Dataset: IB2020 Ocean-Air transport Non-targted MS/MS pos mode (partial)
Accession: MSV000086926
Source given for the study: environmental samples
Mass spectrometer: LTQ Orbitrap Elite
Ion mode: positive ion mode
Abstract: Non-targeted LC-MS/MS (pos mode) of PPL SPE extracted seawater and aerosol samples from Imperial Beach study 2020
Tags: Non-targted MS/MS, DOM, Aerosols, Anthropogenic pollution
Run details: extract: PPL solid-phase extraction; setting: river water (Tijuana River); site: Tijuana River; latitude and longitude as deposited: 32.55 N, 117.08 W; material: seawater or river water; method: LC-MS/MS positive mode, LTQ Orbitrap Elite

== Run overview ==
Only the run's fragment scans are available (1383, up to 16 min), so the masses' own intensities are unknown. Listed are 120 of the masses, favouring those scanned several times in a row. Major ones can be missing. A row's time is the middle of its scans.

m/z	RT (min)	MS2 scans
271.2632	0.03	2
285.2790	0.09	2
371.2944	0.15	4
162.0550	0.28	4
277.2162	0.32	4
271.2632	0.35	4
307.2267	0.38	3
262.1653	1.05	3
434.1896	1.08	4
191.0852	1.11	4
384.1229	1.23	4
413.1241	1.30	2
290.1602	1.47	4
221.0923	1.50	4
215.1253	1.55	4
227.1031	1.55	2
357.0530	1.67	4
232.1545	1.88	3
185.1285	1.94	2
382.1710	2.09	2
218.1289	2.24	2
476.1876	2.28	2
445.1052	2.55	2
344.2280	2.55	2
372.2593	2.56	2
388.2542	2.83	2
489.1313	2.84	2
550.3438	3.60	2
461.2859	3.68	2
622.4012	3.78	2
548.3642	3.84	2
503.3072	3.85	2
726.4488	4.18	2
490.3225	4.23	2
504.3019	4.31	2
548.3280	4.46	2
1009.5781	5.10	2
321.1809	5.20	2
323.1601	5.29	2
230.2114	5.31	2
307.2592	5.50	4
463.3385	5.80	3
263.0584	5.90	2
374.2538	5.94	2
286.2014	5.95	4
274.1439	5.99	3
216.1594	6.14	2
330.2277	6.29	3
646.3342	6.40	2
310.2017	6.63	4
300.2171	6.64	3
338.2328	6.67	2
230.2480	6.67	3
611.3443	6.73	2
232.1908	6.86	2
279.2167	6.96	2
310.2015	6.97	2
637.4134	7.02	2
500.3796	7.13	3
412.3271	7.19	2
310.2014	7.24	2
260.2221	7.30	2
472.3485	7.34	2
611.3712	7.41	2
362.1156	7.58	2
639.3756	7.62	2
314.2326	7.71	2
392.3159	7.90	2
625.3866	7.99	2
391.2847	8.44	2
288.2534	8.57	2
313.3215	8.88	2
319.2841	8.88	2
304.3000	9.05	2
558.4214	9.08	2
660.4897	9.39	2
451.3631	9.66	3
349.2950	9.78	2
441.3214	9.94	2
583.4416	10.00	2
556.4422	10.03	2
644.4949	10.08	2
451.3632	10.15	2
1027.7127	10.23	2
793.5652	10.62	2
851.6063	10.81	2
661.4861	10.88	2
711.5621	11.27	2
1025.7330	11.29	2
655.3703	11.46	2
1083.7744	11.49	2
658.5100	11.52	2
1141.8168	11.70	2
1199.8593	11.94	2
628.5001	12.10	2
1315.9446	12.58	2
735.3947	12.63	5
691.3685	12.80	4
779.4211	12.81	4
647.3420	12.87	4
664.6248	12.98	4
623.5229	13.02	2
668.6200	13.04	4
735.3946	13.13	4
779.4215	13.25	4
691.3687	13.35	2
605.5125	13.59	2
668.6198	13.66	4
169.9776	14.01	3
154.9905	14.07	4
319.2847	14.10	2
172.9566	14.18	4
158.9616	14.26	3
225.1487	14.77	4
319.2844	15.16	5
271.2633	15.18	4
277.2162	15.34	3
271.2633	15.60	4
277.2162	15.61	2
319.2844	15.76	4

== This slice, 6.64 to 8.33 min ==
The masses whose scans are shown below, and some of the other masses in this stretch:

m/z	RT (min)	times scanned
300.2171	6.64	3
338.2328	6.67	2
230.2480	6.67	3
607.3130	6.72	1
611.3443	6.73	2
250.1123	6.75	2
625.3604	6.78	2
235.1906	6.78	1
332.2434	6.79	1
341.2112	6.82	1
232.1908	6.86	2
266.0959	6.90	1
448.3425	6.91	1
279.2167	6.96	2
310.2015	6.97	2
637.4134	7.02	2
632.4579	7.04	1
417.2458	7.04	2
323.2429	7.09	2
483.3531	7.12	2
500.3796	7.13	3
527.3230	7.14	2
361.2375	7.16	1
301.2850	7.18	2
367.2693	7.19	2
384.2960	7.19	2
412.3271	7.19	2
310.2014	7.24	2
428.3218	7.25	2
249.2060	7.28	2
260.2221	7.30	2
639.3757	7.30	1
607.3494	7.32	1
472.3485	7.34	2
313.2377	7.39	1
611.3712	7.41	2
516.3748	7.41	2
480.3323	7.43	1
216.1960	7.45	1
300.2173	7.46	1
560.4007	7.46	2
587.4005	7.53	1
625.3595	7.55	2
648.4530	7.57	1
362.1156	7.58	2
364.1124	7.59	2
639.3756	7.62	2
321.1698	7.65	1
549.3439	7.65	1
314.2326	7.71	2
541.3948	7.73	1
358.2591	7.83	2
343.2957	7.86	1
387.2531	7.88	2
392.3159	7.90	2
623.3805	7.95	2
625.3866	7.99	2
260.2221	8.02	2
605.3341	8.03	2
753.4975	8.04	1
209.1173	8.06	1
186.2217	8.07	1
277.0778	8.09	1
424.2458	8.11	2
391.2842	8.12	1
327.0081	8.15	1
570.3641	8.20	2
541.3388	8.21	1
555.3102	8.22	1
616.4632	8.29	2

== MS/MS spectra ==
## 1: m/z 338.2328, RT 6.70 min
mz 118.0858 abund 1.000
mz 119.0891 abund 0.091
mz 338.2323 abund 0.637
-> Likely formula C19H31NO4 ([M+H]+, ion C19H32NO4+).
Peak formulas, by exact mass: m/z 118.0858 C5H12NO2+ | m/z 338.2323 precursor
Ranked candidates for C19H31NO4 [M+H]+: C=C1CCCC2(C)CC3OC(=O)C(CNC(C)(CO)CO)C3CC12, p=0.14 | C=C1CCCC2(C)CC3OC(=O)C(CN(CCO)CCO)C3CC12 (in silico), p=0.13 | something else, p=0.73

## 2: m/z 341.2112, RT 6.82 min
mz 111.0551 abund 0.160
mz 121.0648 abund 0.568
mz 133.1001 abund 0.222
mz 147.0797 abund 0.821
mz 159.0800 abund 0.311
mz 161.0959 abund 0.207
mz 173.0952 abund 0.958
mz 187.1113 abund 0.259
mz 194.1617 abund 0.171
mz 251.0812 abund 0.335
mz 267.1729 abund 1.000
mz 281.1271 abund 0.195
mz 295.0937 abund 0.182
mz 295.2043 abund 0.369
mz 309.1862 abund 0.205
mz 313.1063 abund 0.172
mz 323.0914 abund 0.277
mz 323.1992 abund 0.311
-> The ion is C22H29O3+.
Peak formulas, by exact mass: m/z 121.0648 C8H9O+ | m/z 133.1001 C10H13+ | m/z 147.0797 C10H11O+ (C12H18O2 lost) | m/z 159.0800 C11H11O+ (C11H18O2 lost) | m/z 161.0959 C11H13O+ (C11H16O2 lost) | m/z 173.0952 C12H13O+ (C10H16O2 lost) | m/z 187.1113 C13H15O+ (C9H14O2 lost) | m/z 267.1729 C19H23O+ (C3H6O2 lost) | m/z 295.2043 C21H27O+ (CH2O2 lost) | m/z 323.1992 C22H27O2+ (H2O lost)
Ranked candidates for C22H30O4 [M+H-H2O]+: Bendigole A, CC(C(=O)O)C1CCC2C3CCC4=CC(=O)C=CC4(C)C3CC(O)C12C, p=0.08 | 9alpha-hydroxy-3-oxo-23,24-bisnorchola-1,4-dien-22-oate, CC(C(=O)O)C1CCC2C3CCC4=CC(=O)C=CC4(C)C3(O)CCC12C, p=0.05 | CC(C(=O)O)C1CCC2C3CC(O)C4=CC(=O)C=CC4(C)C3CCC12C, p=0.03 | something else, p=0.84

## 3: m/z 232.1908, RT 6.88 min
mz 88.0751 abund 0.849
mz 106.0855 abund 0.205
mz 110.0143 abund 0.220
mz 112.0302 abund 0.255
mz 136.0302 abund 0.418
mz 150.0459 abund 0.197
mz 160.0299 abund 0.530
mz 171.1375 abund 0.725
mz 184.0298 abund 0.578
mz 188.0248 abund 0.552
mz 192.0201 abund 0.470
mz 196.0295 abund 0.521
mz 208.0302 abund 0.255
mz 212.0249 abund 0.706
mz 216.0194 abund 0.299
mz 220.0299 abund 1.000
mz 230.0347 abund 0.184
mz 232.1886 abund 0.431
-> Likely formula C12H25NO3 ([M+H]+, ion C12H26NO3+).

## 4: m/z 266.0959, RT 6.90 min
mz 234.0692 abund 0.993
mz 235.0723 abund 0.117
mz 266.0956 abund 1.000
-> Ion formula probably C12H16N3O2S+.
Peak formulas, by exact mass: m/z 234.0692 C11H12N3OS+ (CH4O lost) | m/z 266.0956 precursor

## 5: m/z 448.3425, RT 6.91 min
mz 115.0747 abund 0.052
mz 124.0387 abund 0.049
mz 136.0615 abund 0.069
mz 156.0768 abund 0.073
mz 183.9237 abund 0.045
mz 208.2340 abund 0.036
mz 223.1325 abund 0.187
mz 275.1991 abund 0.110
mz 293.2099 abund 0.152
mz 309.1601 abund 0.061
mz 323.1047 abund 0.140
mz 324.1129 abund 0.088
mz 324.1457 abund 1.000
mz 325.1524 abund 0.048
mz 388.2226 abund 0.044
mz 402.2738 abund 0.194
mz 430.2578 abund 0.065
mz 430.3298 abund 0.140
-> Ion formula probably C27H46NO4+.

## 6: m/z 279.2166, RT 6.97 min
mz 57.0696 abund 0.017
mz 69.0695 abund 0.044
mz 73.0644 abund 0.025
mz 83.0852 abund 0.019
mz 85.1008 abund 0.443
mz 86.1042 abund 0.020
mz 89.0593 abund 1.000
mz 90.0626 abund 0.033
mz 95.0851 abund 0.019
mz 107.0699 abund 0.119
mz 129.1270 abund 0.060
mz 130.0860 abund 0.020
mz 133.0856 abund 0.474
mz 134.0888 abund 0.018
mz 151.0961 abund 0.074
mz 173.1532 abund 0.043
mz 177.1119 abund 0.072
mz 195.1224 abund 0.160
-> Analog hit: Tetraethyleneglycol monobutyl ether | CCCCOCCOCCOCCOCCO | [M+H]+ | delta +28.0313 | +C2H4. (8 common, 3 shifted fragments) Ion C14H31O5+, neutral C14H30O5. The scaffold is a hypothesis.
Peak formulas, by exact mass: m/z 57.0696 C4H9+ | m/z 73.0644 C4H9O+ | m/z 83.0852 C6H11+ | m/z 85.1008 C6H13+ (C8H18O5 lost) | m/z 89.0593 C4H9O2+ (C10H22O3 lost) | m/z 107.0699 C4H11O3+ (C10H20O2 lost) | m/z 129.1270 C8H17O+ (C6H14O4 lost) | m/z 133.0856 C6H13O3+ (C8H18O2 lost) | m/z 151.0961 C6H15O4+ (C8H16O lost) | m/z 173.1532 C10H21O2+ (C4H10O3 lost) | m/z 177.1119 C8H17O4+ (C6H14O lost) | m/z 195.1224 C8H19O5+ (C6H12 lost)

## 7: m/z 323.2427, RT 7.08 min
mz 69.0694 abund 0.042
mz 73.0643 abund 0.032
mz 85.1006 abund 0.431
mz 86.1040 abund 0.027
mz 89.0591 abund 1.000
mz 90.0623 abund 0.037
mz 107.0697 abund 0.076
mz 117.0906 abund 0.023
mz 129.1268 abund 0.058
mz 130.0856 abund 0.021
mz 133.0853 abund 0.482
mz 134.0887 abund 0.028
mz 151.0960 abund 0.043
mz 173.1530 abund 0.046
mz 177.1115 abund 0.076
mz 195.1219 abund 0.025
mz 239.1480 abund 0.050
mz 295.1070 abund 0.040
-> Likely formula C16H34O6 ([M+H]+, ion C16H35O6+).
Peak formulas, by exact mass: m/z 69.0694 C5H9+ | m/z 85.1006 C6H13+ | m/z 89.0591 C4H9O2+ | m/z 107.0697 C4H11O3+ | m/z 129.1268 C8H17O+ (C8H18O5 lost) | m/z 133.0853 C6H13O3+ (C10H22O3 lost) | m/z 151.0960 C6H15O4+ (C10H20O2 lost) | m/z 173.1530 C10H21O2+ (C6H14O4 lost) | m/z 177.1115 C8H17O4+ (C8H18O2 lost) | m/z 239.1480 C10H23O6+ (C6H12 lost)
Ranked candidates for C16H34O6 [M+H]+: 2-[2-[2-[2-(2-hexoxyethoxy)ethoxy]ethoxy]ethoxy]ethanol, CCCCCCOCCOCCOCCOCCOCCO, p=0.49 | CC(C)CCCOCCOCCOCCOCCOCCO, p=0.13 | CCC(C)CCOCCOCCOCCOCCOCCO, p=0.10 | something else, p=0.28

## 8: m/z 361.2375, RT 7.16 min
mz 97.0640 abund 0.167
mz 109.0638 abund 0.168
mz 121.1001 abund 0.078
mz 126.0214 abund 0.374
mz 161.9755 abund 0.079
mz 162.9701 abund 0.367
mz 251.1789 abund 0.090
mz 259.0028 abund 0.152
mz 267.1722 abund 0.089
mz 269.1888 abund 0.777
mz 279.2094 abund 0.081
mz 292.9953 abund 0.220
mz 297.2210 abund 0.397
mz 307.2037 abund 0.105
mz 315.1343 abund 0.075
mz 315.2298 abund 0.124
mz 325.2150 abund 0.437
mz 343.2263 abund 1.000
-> Likely formula C22H32O4 ([M+H]+, ion C22H33O4+). Likely class: Steroids and steroid derivatives.
Peak formulas, by exact mass: m/z 97.0640 C6H9O+ | m/z 109.0638 C7H9O+ | m/z 121.1001 C9H13+ | m/z 251.1789 C19H23+ | m/z 267.1722 C19H23O+ | m/z 269.1888 C19H25O+ (C3H8O3 lost) | m/z 279.2094 C21H27+ | m/z 307.2037 C22H27O+ (3 H2O lost) | m/z 315.2298 C21H31O2+ (CH2O2 lost) | m/z 325.2150 C22H29O2+ (2 H2O lost) | m/z 343.2263 C22H31O3+ (H2O lost)
Ranked candidates for C22H32O4 [M+H]+: 9alpha-hydroxy-3-oxo-23,24-bisnorchol-4-en-22-oate, CC(C(=O)O)C1CCC2C3CCC4=CC(=O)CCC4(C)C3(O)CCC12C, p=0.10 | CC(C(=O)O)C1CC2=CC(=O)CCC2(C)C2CCC3(C)C(O)CCC3C12, p=0.03 | something else, p=0.87

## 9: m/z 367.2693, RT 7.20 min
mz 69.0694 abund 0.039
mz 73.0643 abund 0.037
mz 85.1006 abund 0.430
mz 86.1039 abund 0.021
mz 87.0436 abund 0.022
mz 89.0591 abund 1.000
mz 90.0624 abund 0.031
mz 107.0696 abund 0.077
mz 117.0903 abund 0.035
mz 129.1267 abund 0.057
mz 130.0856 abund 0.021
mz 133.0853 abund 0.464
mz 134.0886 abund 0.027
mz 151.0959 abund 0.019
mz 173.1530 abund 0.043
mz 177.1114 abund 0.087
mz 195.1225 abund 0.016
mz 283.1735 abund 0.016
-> Likely formula C18H38O7 ([M+H]+, ion C18H39O7+).
Peak formulas, by exact mass: m/z 85.1006 C6H13+ | m/z 89.0591 C4H9O2+ | m/z 107.0696 C4H11O3+ | m/z 129.1267 C8H17O+ | m/z 133.0853 C6H13O3+ | m/z 173.1530 C10H21O2+ (C8H18O5 lost) | m/z 177.1114 C8H17O4+ (C10H22O3 lost)
Ranked candidates for C18H38O7 [M+H]+: CCC(C)CCOCCOCCOCCOCCOCCOCCO, p=0.09 | CCCCCCOCCOCCOCCOCCOCCOCCO, p=0.08 | something else, p=0.83

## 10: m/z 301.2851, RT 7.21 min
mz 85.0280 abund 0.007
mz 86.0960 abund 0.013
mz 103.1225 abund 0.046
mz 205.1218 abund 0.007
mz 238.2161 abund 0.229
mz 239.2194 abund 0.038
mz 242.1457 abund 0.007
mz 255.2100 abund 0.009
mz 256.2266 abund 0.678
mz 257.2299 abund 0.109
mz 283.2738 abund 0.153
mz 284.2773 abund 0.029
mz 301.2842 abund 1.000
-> Likely formula C17H36N2O2 ([M+H]+, ion C17H37N2O2+).
Peak formulas, by exact mass: m/z 103.1225 C5H15N2+ (C12H22O2 lost) | m/z 238.2161 C15H28NO+ | m/z 256.2266 C15H30NO2+ (C2H7N lost) | m/z 283.2738 C17H35N2O+ (H2O lost) | m/z 301.2842 precursor

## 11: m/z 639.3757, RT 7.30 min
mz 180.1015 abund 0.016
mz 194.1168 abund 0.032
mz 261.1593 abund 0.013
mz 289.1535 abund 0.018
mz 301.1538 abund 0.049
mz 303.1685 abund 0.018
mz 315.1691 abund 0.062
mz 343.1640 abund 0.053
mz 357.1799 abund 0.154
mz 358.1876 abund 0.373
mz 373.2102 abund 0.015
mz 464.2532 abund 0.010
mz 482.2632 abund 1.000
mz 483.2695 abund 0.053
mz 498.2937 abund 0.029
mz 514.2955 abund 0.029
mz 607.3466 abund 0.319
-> Ion formula probably C35H51N4O7+. Another ion of the same compound would help confirm this.
Peak formulas, by exact mass: m/z 301.1538 C17H21N2O3+ | m/z 315.1691 C18H23N2O3+ | m/z 343.1640 C19H23N2O4+ | m/z 357.1799 C20H25N2O4+ | m/z 358.1876 C20H26N2O4+• | m/z 482.2632 C27H36N3O5+ (C8H15NO2 lost) | m/z 607.3466 C34H47N4O6+ (CH4O lost)

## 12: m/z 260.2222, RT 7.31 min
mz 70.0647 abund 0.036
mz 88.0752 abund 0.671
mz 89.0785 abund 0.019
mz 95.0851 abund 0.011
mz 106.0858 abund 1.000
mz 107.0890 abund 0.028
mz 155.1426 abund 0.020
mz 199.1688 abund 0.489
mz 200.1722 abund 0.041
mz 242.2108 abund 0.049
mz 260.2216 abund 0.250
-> [M+H]+ of C14H29NO3, probably N,N-bis(2-hydroxyethyl)decanamide, CCCCCCCCCC(=O)N(CCO)CCO.
Peak formulas, by exact mass: m/z 88.0752 C4H10NO+ (C10H20O2 lost) | m/z 106.0858 C4H12NO2+ (piece *N(CCO)CCO) | m/z 199.1688 C12H23O2+ (C2H7NO lost) | m/z 242.2108 C14H28NO2+ (H2O lost) | m/z 260.2216 precursor
Ranked candidates for C14H29NO3 [M+H]+: N,N-bis(2-hydroxyethyl)decanamide, CCCCCCCCCC(=O)N(CCO)CCO, p=0.77 | something else, p=0.23

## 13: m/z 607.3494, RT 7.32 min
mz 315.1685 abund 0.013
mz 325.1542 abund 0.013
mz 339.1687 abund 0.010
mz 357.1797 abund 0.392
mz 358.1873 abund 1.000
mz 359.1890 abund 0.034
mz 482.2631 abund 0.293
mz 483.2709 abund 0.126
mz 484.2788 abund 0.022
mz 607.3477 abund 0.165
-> Ion formula probably C34H47N4O6+.
Peak formulas, by exact mass: m/z 357.1797 C20H25N2O4+ | m/z 358.1873 C20H26N2O4+• | m/z 482.2631 C27H36N3O5+ (C7H11NO lost) | m/z 607.3477 precursor
Ranked candidates for C34H46N4O6 [M+H]+: CCC1=C(C)C(Cc2[nH]c(C=C3N=C(CC4NC(=O)C(C)C4CC)C(C)=C3CCC(=O)O)c(CCC(=O)OC)c2C)NC1=O (in silico), p=0.14 | CCC1=C(C)C(Cc2[nH]c(C=C3N=C(CC4NC(=O)C(C)C4CC)C(C)=C3CCC(=O)OC)c(CCC(=O)O)c2C)NC1=O (in silico), p=0.03 | something else, p=0.83

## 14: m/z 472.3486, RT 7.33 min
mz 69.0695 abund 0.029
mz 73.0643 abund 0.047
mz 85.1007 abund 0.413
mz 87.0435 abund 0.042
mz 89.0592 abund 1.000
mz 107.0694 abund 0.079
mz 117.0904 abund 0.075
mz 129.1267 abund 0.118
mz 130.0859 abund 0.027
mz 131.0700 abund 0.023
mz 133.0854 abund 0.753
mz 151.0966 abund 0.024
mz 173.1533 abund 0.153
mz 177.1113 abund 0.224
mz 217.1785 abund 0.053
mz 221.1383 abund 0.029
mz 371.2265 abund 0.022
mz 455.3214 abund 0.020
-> Tentatively CCCCCCOCCOCCOCCOCCOCCOCCOCCOCCO (C22H46O9, [M+NH4]+).
Peak formulas, by exact mass: m/z 73.0643 C4H9O+ | m/z 85.1007 C6H13+ | m/z 87.0435 C4H7O2+ | m/z 89.0592 C4H9O2+ | m/z 107.0694 C4H11O3+ | m/z 117.0904 C6H13O2+ | m/z 129.1267 C8H17O+ | m/z 133.0854 C6H13O3+ | m/z 173.1533 C10H21O2+ | m/z 177.1113 C8H17O4+ | m/z 217.1785 C12H25O3+
Ranked candidates for C22H46O9 [M+NH4]+: CCCCCCOCCOCCOCCOCCOCCOCCOCCOCCO, p=0.59 | CCC(C)CCOCCOCCOCCOCCOCCOCCOCCOCCO, p=0.08 | something else, p=0.33

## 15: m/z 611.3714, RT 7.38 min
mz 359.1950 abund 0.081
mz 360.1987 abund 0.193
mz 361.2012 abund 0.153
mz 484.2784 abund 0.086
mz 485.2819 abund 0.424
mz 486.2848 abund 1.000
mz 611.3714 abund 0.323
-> Ion formula probably C34H49N4O6+. The selected precursor is its M+2 isotope peak.

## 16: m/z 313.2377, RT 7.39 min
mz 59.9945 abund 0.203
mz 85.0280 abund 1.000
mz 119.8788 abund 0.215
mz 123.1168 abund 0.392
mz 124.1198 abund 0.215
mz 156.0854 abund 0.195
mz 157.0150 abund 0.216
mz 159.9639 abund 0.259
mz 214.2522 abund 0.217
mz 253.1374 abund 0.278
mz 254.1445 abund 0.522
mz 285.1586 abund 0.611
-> Ion formula probably C18H33O4+.

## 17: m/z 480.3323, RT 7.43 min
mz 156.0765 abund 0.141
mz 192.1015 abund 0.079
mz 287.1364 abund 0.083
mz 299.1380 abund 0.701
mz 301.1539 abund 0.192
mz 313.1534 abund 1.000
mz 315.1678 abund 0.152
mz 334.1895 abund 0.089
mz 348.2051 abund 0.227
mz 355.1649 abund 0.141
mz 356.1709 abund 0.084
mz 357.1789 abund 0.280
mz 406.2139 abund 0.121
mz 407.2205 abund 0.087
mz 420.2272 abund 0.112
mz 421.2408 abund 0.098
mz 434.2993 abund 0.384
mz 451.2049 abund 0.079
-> The ion is C27H46NO6+. A better scan would help confirm this.

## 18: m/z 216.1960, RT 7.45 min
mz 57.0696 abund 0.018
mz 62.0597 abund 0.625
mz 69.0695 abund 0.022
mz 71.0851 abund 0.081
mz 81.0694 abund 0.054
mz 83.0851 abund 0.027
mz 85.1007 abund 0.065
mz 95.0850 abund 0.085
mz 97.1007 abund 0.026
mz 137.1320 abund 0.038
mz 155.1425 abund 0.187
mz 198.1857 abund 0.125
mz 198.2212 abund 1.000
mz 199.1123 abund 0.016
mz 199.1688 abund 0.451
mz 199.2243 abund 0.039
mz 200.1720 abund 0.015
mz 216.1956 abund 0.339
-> Likely formula C12H25NO2 ([M+H]+, ion C12H26NO2+).
Peak formulas, by exact mass: m/z 62.0597 C2H8NO+ (C10H18O lost) | m/z 71.0851 C5H11+ (C7H15NO2 lost) | m/z 81.0694 C6H9+ | m/z 85.1007 C6H13+ (C6H13NO2 lost) | m/z 95.0850 C7H11+ | m/z 155.1425 C10H19O+ (C2H7NO lost) | m/z 199.1688 C12H23O2+ (NH3 lost) | m/z 216.1956 precursor
Ranked candidates for C12H25NO2 [M+H]+: NAE 10:0, CCCCCCCCCC(=O)NCCO, p=0.44 | 2-aminoethyl decanoate, CCCCCCCCCC(=O)OCCN, p=0.08 | something else, p=0.48

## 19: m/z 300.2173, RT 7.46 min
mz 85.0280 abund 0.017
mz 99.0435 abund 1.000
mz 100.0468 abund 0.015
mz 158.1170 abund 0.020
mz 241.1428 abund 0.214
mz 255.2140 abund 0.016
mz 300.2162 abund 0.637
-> The ion is C16H30NO4+.
Peak formulas, by exact mass: m/z 99.0435 C5H7O2+ | m/z 241.1428 C13H21O4+ (C3H9N lost) | m/z 300.2162 precursor
Ranked candidates for C16H30NO4 [M]+: [4-carboxy-3-[(E)-oct-2-enoyl]oxybutyl]-trimethylazanium, CCCCCC=CC(=O)OC(CC[N+](C)(C)C)CC(=O)O, p=0.24 | something else, p=0.76

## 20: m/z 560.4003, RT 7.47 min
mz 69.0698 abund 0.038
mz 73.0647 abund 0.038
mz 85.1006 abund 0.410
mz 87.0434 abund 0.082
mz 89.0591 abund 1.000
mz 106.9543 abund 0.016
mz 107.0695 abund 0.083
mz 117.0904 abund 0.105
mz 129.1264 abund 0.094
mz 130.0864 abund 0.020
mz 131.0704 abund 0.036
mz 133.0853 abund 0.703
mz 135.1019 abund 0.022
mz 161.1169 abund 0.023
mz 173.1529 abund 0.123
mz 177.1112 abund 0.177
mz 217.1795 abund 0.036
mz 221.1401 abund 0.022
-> Tentatively CCCCCCOCCOCCOCCOCCOCCOCCOCCOCCOCCOCCO (C26H54O11, [M+NH4]+).
Peak formulas, by exact mass: m/z 85.1006 C6H13+ | m/z 87.0434 C4H7O2+ | m/z 89.0591 C4H9O2+ | m/z 107.0695 C4H11O3+ | m/z 117.0904 C6H13O2+ | m/z 129.1264 C8H17O+ | m/z 133.0853 C6H13O3+ | m/z 173.1529 C10H21O2+ | m/z 177.1112 C8H17O4+
Ranked candidates for C26H54O11 [M+NH4]+: CCCCCCOCCOCCOCCOCCOCCOCCOCCOCCOCCOCCO, p=0.52 | CCC(C)CCOCCOCCOCCOCCOCCOCCOCCOCCOCCOCCO (in silico), p=0.03 | something else, p=0.45

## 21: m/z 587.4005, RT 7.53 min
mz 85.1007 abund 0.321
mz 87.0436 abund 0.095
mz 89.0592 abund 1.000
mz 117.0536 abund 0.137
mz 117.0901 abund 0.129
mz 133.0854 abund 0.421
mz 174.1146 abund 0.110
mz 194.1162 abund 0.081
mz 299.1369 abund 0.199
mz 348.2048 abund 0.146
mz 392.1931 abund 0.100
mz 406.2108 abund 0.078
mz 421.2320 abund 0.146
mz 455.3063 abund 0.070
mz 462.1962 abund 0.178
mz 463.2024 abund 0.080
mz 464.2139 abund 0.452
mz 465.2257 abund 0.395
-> Ion formula probably C28H59O12+.
Peak formulas, by exact mass: m/z 85.1007 C6H13+ | m/z 87.0436 C4H7O2+ | m/z 89.0592 C4H9O2+ | m/z 117.0536 C5H9O3+ | m/z 117.0901 C6H13O2+ | m/z 133.0854 C6H13O3+

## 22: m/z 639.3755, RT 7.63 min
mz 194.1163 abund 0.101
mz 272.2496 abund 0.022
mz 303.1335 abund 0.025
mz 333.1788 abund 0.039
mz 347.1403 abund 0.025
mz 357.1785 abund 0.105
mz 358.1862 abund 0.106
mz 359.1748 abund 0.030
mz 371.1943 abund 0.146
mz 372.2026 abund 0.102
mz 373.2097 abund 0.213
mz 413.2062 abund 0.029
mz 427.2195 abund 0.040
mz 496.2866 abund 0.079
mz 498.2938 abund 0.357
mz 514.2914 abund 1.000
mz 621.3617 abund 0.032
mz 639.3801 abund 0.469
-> Likely formula C35H50N4O7 ([M+H]+, ion C35H51N4O7+). Likely class: Tetrapyrroles and derivatives. A better scan would help confirm this.
Peak formulas, by exact mass: m/z 194.1163 C11H16NO2+ | m/z 357.1785 C20H25N2O4+ | m/z 358.1862 C20H26N2O4+• | m/z 371.1943 C21H27N2O4+ | m/z 372.2026 C21H28N2O4+• | m/z 373.2097 C21H29N2O4+ | m/z 498.2938 C28H40N3O5+ (C7H11NO2 lost) | m/z 514.2914 C33H40NO4+

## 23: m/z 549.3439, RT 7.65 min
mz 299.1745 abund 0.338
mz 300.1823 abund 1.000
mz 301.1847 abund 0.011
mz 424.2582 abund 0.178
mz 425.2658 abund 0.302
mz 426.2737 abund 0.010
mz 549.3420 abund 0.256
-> Ion formula probably C32H45N4O4+. Another ion of the same compound would help confirm this.
Peak formulas, by exact mass: m/z 299.1745 C18H23N2O2+ | m/z 300.1823 C18H24N2O2+• | m/z 424.2582 C25H34N3O3+ (C7H11NO lost) | m/z 425.2658 C27H37O4+ (C5H8N4 lost) | m/z 549.3420 precursor

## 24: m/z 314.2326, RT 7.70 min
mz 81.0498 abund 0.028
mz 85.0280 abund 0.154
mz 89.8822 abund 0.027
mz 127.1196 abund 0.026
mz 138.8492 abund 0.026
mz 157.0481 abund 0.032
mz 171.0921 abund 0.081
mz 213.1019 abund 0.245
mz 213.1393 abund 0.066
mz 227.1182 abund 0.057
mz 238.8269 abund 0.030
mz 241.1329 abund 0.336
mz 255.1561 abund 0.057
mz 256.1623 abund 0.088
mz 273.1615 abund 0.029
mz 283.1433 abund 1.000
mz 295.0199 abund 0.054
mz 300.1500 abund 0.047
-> The ion is C17H32NO4+. A better scan would help confirm this.

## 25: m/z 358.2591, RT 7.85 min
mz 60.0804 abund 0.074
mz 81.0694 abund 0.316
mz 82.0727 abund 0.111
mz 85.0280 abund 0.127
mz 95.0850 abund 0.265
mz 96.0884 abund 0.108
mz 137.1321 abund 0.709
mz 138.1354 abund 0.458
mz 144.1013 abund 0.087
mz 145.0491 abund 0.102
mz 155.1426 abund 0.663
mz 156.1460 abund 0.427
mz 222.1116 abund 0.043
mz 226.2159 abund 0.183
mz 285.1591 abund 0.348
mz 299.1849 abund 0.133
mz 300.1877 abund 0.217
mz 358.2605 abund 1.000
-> Losses from the precursor: C3H9N to 299.1849, C5H8O4 to 226.2159. By mass alone: 155.1426 C10H19O+, 145.0491 C6H9O4+, 144.1013 C7H14NO2+, 137.1321 C10H17+, 95.0850 C7H11+, 85.0280 C4H5O2+, 81.0694 C6H9+, 60.0804 C3H10N+. Often a marker: 85.0280 (the acylcarnitine marker); isomers are possible.

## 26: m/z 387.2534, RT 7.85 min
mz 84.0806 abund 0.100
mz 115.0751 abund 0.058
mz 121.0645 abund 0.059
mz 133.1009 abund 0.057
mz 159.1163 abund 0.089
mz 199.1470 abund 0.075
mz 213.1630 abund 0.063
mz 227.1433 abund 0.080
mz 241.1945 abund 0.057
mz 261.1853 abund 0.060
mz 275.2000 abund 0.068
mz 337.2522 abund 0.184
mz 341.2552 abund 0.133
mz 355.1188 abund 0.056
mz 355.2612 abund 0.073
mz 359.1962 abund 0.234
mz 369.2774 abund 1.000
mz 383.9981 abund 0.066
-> The ion is C24H35O4+. A better scan would help confirm this.

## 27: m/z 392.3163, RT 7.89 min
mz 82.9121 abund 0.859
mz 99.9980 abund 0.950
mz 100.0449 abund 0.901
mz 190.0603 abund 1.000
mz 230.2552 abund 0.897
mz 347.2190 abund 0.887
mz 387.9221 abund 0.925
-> The ion is C24H42NO3+. A better scan would help confirm this.

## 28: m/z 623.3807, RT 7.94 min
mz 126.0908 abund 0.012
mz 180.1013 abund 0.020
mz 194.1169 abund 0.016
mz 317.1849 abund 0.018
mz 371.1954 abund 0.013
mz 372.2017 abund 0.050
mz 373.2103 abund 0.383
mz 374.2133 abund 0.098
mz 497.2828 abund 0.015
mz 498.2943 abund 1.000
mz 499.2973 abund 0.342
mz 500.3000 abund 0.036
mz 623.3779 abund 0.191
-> Ion formula probably C35H51N4O6+.
Peak formulas, by exact mass: m/z 373.2103 C21H29N2O4+ | m/z 498.2943 C28H40N3O5+ (C7H11NO lost) | m/z 623.3779 precursor

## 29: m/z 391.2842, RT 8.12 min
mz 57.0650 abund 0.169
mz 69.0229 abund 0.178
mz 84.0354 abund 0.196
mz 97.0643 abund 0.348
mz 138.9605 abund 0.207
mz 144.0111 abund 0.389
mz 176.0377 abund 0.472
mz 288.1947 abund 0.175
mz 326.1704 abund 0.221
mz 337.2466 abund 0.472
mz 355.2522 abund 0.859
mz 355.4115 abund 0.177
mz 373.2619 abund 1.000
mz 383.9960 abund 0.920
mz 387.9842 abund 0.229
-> The ion is C24H39O4+. A better scan would help confirm this.

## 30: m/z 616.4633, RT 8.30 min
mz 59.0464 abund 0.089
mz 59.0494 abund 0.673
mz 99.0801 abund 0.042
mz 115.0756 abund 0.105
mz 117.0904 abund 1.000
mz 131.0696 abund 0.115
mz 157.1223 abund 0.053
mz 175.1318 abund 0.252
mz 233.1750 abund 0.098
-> Tentatively PPG (10), CC(O)COC(C)COC(C)COC(C)COC(C)COC(C)COC(C)COC(C)COC(C)COC(C)CO (C30H62O11, [M+NH4]+).
Peak formulas, by exact mass: m/z 59.0494 C3H7O+ | m/z 99.0801 C6H11O+ | m/z 115.0756 C6H11O2+ | m/z 117.0904 C6H13O2+ | m/z 131.0696 C6H11O3+ | m/z 157.1223 C9H17O2+ | m/z 175.1318 C9H19O3+
Ranked candidates for C30H62O11 [M+NH4]+: PPG (10), CC(O)COC(C)COC(C)COC(C)COC(C)COC(C)COC(C)COC(C)COC(C)COC(C)CO, p=0.65 | CC(O)COC(C)COC(C)COC(C)COC(C)COCC(C)OCC(C)OCC(C)OCC(C)OCC(C)O, p=0.07 | something else, p=0.28

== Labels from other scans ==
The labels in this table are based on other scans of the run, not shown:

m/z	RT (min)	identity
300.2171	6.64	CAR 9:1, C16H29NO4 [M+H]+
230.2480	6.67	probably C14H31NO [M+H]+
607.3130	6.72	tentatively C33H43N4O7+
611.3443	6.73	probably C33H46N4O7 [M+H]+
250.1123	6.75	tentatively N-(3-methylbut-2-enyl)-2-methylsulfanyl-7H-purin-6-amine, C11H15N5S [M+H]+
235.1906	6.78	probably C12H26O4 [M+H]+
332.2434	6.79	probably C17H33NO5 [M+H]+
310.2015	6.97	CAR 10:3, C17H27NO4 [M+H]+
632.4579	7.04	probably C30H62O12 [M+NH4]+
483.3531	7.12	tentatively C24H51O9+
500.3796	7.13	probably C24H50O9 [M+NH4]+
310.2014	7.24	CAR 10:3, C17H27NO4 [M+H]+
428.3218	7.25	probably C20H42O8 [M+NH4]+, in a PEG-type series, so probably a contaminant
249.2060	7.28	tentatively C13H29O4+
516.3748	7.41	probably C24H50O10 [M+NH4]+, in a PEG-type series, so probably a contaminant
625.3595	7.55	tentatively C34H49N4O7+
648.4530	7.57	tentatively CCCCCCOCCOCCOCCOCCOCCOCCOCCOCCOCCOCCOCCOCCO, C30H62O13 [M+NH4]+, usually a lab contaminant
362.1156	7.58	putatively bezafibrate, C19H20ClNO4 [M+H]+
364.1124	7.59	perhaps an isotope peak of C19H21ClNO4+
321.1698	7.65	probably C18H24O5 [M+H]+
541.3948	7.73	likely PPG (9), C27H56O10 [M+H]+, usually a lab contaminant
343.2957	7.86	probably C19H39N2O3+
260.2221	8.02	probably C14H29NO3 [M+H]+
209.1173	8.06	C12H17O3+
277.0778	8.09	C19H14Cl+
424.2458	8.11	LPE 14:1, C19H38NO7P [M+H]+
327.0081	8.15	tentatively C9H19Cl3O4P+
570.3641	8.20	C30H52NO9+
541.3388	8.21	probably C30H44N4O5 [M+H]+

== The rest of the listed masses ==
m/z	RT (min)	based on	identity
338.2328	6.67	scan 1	probably C19H31NO4 [M+H]+
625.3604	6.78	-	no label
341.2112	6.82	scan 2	C22H29O3+
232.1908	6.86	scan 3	probably C12H25NO3 [M+H]+
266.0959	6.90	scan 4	tentatively C12H16N3O2S+
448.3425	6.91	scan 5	tentatively C27H46NO4+
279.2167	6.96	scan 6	probably C14H30O5 [M+H]+
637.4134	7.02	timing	probably [M+Na]+ of the molecule that gives 632.4579 (C30H62O12)
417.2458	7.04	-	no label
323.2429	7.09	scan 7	probably C16H34O6 [M+H]+
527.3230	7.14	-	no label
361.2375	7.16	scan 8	probably C22H32O4 [M+H]+
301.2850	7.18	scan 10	probably C17H36N2O2 [M+H]+
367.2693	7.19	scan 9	probably C18H38O7 [M+H]+
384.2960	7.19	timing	probably [M+NH4]+ of the molecule that gives 367.2693 (C18H38O7)
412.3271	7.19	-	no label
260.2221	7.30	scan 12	likely N,N-bis(2-hydroxyethyl)decanamide, C14H29NO3 [M+H]+, usually a lab contaminant
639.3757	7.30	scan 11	tentatively C35H51N4O7+
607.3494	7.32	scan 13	tentatively C34H47N4O6+
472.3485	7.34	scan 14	tentatively CCCCCCOCCOCCOCCOCCOCCOCCOCCOCCO, C22H46O9 [M+NH4]+, usually a lab contaminant
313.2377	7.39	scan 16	tentatively C18H33O4+
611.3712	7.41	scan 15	perhaps an isotope peak of C34H49N4O6+
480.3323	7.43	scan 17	probably C27H46NO6+
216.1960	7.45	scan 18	probably C12H25NO2 [M+H]+
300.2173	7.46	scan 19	C16H30NO4+
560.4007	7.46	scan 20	tentatively CCCCCCOCCOCCOCCOCCOCCOCCOCCOCCOCCOCCO, C26H54O11 [M+NH4]+, usually a lab contaminant
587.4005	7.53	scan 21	tentatively C28H59O12+
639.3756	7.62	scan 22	probably C35H50N4O7 [M+H]+
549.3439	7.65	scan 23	tentatively C32H45N4O4+
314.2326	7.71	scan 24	probably C17H32NO4+
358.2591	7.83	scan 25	no label
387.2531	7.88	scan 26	probably C24H35O4+
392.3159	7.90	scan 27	probably C24H42NO3+
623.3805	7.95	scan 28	tentatively C35H51N4O6+
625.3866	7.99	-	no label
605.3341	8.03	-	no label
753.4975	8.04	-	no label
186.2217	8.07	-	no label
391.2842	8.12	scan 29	probably C24H39O4+
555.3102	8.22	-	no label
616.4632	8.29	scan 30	tentatively PPG (10), C30H62O11 [M+NH4]+, usually a lab contaminant

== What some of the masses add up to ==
- At 7.04 min, 2 masses probably come from one molecule, C30H62O12: 632.4579 [M+NH4]+ and 637.4134 [M+Na]+.
- At 7.19 min, 2 masses probably come from one molecule, C18H38O7: 367.2693 [M+H]+ and 384.2960 [M+NH4]+.